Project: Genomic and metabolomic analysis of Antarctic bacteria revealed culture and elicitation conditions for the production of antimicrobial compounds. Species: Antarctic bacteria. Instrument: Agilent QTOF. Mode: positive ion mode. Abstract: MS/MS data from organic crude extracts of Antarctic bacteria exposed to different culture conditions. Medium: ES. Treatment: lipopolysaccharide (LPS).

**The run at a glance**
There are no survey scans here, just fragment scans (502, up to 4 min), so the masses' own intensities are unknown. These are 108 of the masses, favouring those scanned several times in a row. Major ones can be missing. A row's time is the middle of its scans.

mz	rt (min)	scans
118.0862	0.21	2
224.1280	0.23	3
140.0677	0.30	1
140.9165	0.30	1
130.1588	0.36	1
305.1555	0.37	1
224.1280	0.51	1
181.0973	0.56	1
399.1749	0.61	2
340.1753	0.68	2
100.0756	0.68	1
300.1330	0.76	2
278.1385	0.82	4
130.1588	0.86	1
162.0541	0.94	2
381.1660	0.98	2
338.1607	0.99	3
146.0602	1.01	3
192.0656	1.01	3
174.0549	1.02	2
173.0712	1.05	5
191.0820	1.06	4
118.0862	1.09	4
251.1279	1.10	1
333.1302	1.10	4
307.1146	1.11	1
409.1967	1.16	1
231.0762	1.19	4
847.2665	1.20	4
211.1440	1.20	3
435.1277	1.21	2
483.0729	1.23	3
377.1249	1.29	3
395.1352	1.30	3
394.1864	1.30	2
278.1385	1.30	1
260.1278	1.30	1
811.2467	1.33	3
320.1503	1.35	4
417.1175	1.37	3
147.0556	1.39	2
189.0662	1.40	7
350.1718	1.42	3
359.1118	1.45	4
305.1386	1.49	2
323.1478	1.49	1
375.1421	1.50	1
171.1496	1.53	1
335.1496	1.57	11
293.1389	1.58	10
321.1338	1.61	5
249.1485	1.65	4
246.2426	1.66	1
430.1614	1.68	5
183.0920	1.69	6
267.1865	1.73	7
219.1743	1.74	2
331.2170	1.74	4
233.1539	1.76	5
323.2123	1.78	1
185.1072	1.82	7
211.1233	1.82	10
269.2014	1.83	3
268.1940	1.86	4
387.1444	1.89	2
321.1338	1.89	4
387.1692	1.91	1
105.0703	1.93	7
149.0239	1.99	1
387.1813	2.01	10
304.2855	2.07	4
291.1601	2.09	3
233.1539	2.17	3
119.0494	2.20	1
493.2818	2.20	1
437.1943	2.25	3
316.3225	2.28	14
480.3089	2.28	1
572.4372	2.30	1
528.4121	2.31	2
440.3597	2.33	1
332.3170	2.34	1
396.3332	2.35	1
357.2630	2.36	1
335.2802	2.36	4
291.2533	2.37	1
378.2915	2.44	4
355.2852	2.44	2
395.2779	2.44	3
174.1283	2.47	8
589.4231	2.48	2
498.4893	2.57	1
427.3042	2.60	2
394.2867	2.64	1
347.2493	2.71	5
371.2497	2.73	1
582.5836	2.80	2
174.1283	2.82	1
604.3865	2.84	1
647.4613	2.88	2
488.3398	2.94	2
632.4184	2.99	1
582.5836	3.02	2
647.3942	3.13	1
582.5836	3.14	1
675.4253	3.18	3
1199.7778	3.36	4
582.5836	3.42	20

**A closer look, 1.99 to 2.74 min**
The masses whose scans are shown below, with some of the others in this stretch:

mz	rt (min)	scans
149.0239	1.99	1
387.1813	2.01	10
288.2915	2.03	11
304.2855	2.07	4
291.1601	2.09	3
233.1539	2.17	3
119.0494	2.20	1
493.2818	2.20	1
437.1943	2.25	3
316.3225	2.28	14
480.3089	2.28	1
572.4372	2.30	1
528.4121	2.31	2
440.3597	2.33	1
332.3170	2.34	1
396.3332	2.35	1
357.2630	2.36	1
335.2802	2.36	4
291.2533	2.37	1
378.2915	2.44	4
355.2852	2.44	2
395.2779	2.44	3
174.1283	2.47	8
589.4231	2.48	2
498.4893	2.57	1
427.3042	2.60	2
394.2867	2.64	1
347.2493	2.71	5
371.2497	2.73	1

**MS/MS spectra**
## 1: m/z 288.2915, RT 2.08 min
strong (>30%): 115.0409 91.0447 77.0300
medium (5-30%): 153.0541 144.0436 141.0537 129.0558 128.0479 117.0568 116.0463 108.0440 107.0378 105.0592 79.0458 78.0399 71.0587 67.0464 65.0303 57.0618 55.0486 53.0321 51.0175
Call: The ion is C17H38NO2+. A better scan would help confirm this. Some main peaks are unassigned, so the spectrum may be mixed.

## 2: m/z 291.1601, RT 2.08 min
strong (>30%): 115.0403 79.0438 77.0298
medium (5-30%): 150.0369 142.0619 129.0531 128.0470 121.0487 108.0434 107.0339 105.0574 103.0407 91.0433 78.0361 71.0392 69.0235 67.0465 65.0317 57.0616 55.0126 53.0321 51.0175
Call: Best ion formula, uncertain: C17H23O4+. A better scan would help confirm this. Some main peaks are unassigned, so the spectrum may be mixed.

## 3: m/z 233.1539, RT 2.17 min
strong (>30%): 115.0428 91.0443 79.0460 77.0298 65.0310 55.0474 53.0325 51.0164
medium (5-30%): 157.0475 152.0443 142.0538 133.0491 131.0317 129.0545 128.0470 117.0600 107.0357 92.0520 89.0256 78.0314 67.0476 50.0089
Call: The ion is C15H21O2+. A better scan would help confirm this. Some main peaks are unassigned, so the spectrum may be mixed.

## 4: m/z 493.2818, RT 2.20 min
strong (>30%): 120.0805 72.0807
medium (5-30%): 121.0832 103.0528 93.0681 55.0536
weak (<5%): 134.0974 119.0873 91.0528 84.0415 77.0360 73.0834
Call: Small ions: 120.0805 C8H10N+, 72.0807 C4H10N+, 55.0536 C4H7+.

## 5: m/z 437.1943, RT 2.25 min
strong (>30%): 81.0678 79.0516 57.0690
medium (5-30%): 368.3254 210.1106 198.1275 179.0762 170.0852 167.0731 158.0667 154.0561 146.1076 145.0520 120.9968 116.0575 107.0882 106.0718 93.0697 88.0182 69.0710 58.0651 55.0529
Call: Best ion formula, uncertain: C24H30NaO6+. A better scan would help confirm this. Estimated probability 0.81.
Peak assignments: 55.0529 C4H7+; 57.0690 C4H9+; 69.0710 C5H9+; 93.0697 C7H9+
Possible structures for C24H30O6 [M+Na]+ (probability): Eplerenone, COC(=O)C1CC2=CC(=O)CCC2(C)C23OC2CC2(C)C(CCC24CCC(=O)O4)C13, p=0.24; something else, p=0.76

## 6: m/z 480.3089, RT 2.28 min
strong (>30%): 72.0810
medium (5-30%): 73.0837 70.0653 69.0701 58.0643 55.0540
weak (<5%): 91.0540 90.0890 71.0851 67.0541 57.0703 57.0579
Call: Probably LPE 18:1, C23H46NO7P, as [M+H]+. A better scan would help confirm this. Estimated probability 0.75.
Peak assignments: 55.0540 C4H7+; 58.0643 C3H8N+; 67.0541 C5H7+; 69.0701 C5H9+; 70.0653 C4H8N+; 72.0810 C4H10N+

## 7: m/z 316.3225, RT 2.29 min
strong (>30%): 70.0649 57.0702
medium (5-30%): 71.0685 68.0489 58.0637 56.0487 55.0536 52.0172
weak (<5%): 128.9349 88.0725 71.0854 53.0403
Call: [M+H]+ of C19H41NO2; a weak lead is 2-[2-hydroxyethyl(pentadecyl)amino]ethanol, CCCCCCCCCCCCCCCN(CCO)CCO or something close to it. Estimated probability 0.55. Class: Organonitrogen compounds.
Peak assignments: 55.0536 C4H7+; 56.0487 C3H6N+; 57.0702 C4H9+; 58.0637 C3H8N+; 68.0489 C4H6N+; 70.0649 C4H8N+

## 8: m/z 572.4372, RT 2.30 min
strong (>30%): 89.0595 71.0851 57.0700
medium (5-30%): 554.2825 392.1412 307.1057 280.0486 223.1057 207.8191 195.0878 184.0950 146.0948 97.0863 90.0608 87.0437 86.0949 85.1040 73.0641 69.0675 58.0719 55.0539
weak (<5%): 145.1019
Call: [M+NH4]+ of C28H58O10; a weak lead is CCCCCCCCCCOCCOCCOCCOCCOCCOCCOCCOCCOCCO or something close to it. Estimated probability 0.55. Class: Organooxygen compounds.
Peak assignments: 55.0539 C4H7+; 57.0700 C4H9+; 71.0851 C5H11+; 73.0641 C4H9O+; 87.0437 C4H7O2+; 89.0595 C4H9O2+; 145.1019 C11H13+; 184.0950 C9H14NO3+

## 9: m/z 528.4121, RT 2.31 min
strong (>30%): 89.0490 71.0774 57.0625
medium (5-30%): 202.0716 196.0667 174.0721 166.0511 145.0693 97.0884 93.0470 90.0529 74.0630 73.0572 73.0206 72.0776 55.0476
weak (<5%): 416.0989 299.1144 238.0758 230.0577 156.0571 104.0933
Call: Best ion formula, uncertain: C26H58NO9+. A better scan would help confirm this. Some main peaks are unassigned, so the spectrum may be mixed.

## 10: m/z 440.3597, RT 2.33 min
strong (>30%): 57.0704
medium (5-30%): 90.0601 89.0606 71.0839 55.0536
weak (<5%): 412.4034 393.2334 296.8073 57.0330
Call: Ion C22H50NO7+, likely [M+NH4]+ of C22H46O7; structure open. Estimated probability 0.83. Class: Organooxygen compounds.
Peak assignments: 55.0536 C4H7+; 57.0704 C4H9+; 71.0839 C5H11+; 89.0606 C4H9O2+
Possible structures for C22H46O7 [M+NH4]+ (probability): CCCCCCCCCCOCCOCCOCCOCCOCCOCCO, p=0.50; something else, p=0.50

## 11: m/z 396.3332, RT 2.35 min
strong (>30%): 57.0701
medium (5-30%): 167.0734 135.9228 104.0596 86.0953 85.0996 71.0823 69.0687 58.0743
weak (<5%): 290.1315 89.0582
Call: Ion C20H46NO6+, likely [M+NH4]+ of C20H42O6; structure open. Estimated probability 0.72.
Peak assignments: 57.0701 C4H9+; 69.0687 C5H9+; 85.0996 C6H13+
Possible structures for C20H42O6 [M+NH4]+ (probability): 2-[2-[2-[2-(2-decoxyethoxy)ethoxy]ethoxy]ethoxy]ethanol, CCCCCCCCCCOCCOCCOCCOCCOCCO, p=0.10; something else, p=0.90

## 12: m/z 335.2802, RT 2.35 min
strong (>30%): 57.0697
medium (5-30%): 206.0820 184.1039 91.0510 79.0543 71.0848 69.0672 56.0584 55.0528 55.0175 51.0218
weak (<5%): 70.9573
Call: Best ion formula, uncertain: C18H39O5+. A better scan would help confirm this. Estimated probability 0.70.
Peak assignments: 51.0218 C4H3+; 55.0175 C3H3O+; 55.0528 C4H7+; 57.0697 C4H9+; 71.0848 C5H11+; 79.0543 C6H7+
Possible structures for C18H38O5 [M+H]+ (probability): 2-[2-[2-(2-decoxyethoxy)ethoxy]ethoxy]ethanol, CCCCCCCCCCOCCOCCOCCOCCO, p=0.16; something else, p=0.84

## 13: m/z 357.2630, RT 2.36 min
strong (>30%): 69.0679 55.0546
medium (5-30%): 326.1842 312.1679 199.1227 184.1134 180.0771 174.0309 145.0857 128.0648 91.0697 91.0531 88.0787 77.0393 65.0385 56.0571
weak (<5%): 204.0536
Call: Ion C20H37O5+, likely [M+H]+ of C20H36O5; structure open. A better scan would help confirm this. Estimated probability 0.83.
Peak assignments: 55.0546 C4H7+; 65.0385 C5H5+; 77.0393 C6H5+; 91.0531 C7H7+; 145.0857 C7H13O3+

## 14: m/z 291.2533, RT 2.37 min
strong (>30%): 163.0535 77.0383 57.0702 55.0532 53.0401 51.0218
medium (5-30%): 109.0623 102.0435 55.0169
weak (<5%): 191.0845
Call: Best ion formula, uncertain: C16H35O4+. A better scan would help confirm this. Estimated probability 0.68.
Peak assignments: 51.0218 C4H3+; 55.0169 C3H3O+; 55.0532 C4H7+; 57.0702 C4H9+; 77.0383 C6H5+

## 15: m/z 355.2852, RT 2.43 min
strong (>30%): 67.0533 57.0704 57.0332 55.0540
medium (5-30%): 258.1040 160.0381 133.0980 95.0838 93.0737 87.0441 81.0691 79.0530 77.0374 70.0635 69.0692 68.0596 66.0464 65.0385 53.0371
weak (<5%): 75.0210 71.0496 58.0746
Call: Small ions: 87.0441 C4H7O2+, 70.0635 C4H8N+, 69.0692 C5H9+, 65.0385 C5H5+, 57.0704 C4H9+, 57.0332 C3H5O+, 55.0540 C4H7+.

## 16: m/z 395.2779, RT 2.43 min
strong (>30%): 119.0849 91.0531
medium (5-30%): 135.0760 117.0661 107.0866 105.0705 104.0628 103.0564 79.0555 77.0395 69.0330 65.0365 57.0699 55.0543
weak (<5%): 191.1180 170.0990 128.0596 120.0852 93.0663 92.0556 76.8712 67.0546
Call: Ion C23H39O5+, likely [M+H]+ of C23H38O5; structure open. A better scan would help confirm this. Estimated probability 0.71.
Peak assignments: 55.0543 C4H7+; 57.0699 C4H9+; 67.0546 C5H7+; 69.0330 C4H5O+; 77.0395 C6H5+; 79.0555 C6H7+; 91.0531 C7H7+; 105.0705 C8H9+; 107.0866 C8H11+; 119.0849 C9H11+
Possible structures for C23H38O5 [M+H]+ (probability): Gemeprost, CCCCC(C)(C)C(O)C=CC1C(O)CC(=O)C1CCCCC=CC(=O)OC, p=0.18; something else, p=0.82

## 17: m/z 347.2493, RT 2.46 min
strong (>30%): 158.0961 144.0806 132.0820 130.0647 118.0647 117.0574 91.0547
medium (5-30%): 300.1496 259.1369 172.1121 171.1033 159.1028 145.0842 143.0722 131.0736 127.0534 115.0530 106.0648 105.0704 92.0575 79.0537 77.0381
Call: Best ion formula, uncertain: C24H31N2+. Estimated probability 0.57.
Peak assignments: 77.0381 C6H5+; 79.0537 C6H7+; 91.0547 C7H7+; 105.0704 C8H9+; 106.0648 C7H8N+; 115.0530 C9H7+; 118.0647 C8H8N+; 127.0534 C10H7+; 130.0647 C9H8N+; 132.0820 C9H10N+; 144.0806 C10H10N+; 158.0961 C11H12N+; 172.1121 C12H14N+
Possible structures for C24H30N2 [M+H]+ (probability): CC1=CC(C)(C)Nc2ccc(C3(C)CC(C)(C)Nc4ccccc43)cc21, p=0.16; something else, p=0.84

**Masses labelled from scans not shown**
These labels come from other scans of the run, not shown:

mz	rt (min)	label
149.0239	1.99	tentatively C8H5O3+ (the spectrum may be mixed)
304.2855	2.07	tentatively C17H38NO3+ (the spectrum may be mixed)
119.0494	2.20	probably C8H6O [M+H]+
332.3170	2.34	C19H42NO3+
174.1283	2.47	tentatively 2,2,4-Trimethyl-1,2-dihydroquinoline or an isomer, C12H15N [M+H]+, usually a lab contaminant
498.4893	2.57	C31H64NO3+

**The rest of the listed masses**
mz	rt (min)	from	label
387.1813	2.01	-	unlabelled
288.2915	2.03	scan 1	probably C17H38NO2+ (the spectrum may be mixed)
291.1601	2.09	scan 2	tentatively C17H23O4+ (the spectrum may be mixed)
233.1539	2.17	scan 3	probably C15H21O2+ (the spectrum may be mixed)
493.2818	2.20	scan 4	unlabelled
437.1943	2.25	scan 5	tentatively C24H30NaO6+
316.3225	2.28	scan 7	tentatively 2-[2-hydroxyethyl(pentadecyl)amino]ethanol or an isomer, C19H41NO2 [M+H]+, usually a lab contaminant
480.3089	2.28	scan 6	likely LPE 18:1, C23H46NO7P [M+H]+
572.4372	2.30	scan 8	tentatively CCCCCCCCCCOCCOCCOCCOCCOCCOCCOCCOCCOCCO or an isomer, C28H58O10 [M+NH4]+, usually a lab contaminant
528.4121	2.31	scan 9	tentatively C26H58NO9+ (the spectrum may be mixed)
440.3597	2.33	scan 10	probably C22H46O7 [M+NH4]+
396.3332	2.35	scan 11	probably C20H42O6 [M+NH4]+
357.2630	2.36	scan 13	probably C20H36O5 [M+H]+
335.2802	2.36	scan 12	tentatively C18H39O5+
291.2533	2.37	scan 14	tentatively C16H35O4+
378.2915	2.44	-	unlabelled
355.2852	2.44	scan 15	unlabelled
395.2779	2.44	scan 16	probably C23H38O5 [M+H]+
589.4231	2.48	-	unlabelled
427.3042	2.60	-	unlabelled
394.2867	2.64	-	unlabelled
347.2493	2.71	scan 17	tentatively C24H31N2+
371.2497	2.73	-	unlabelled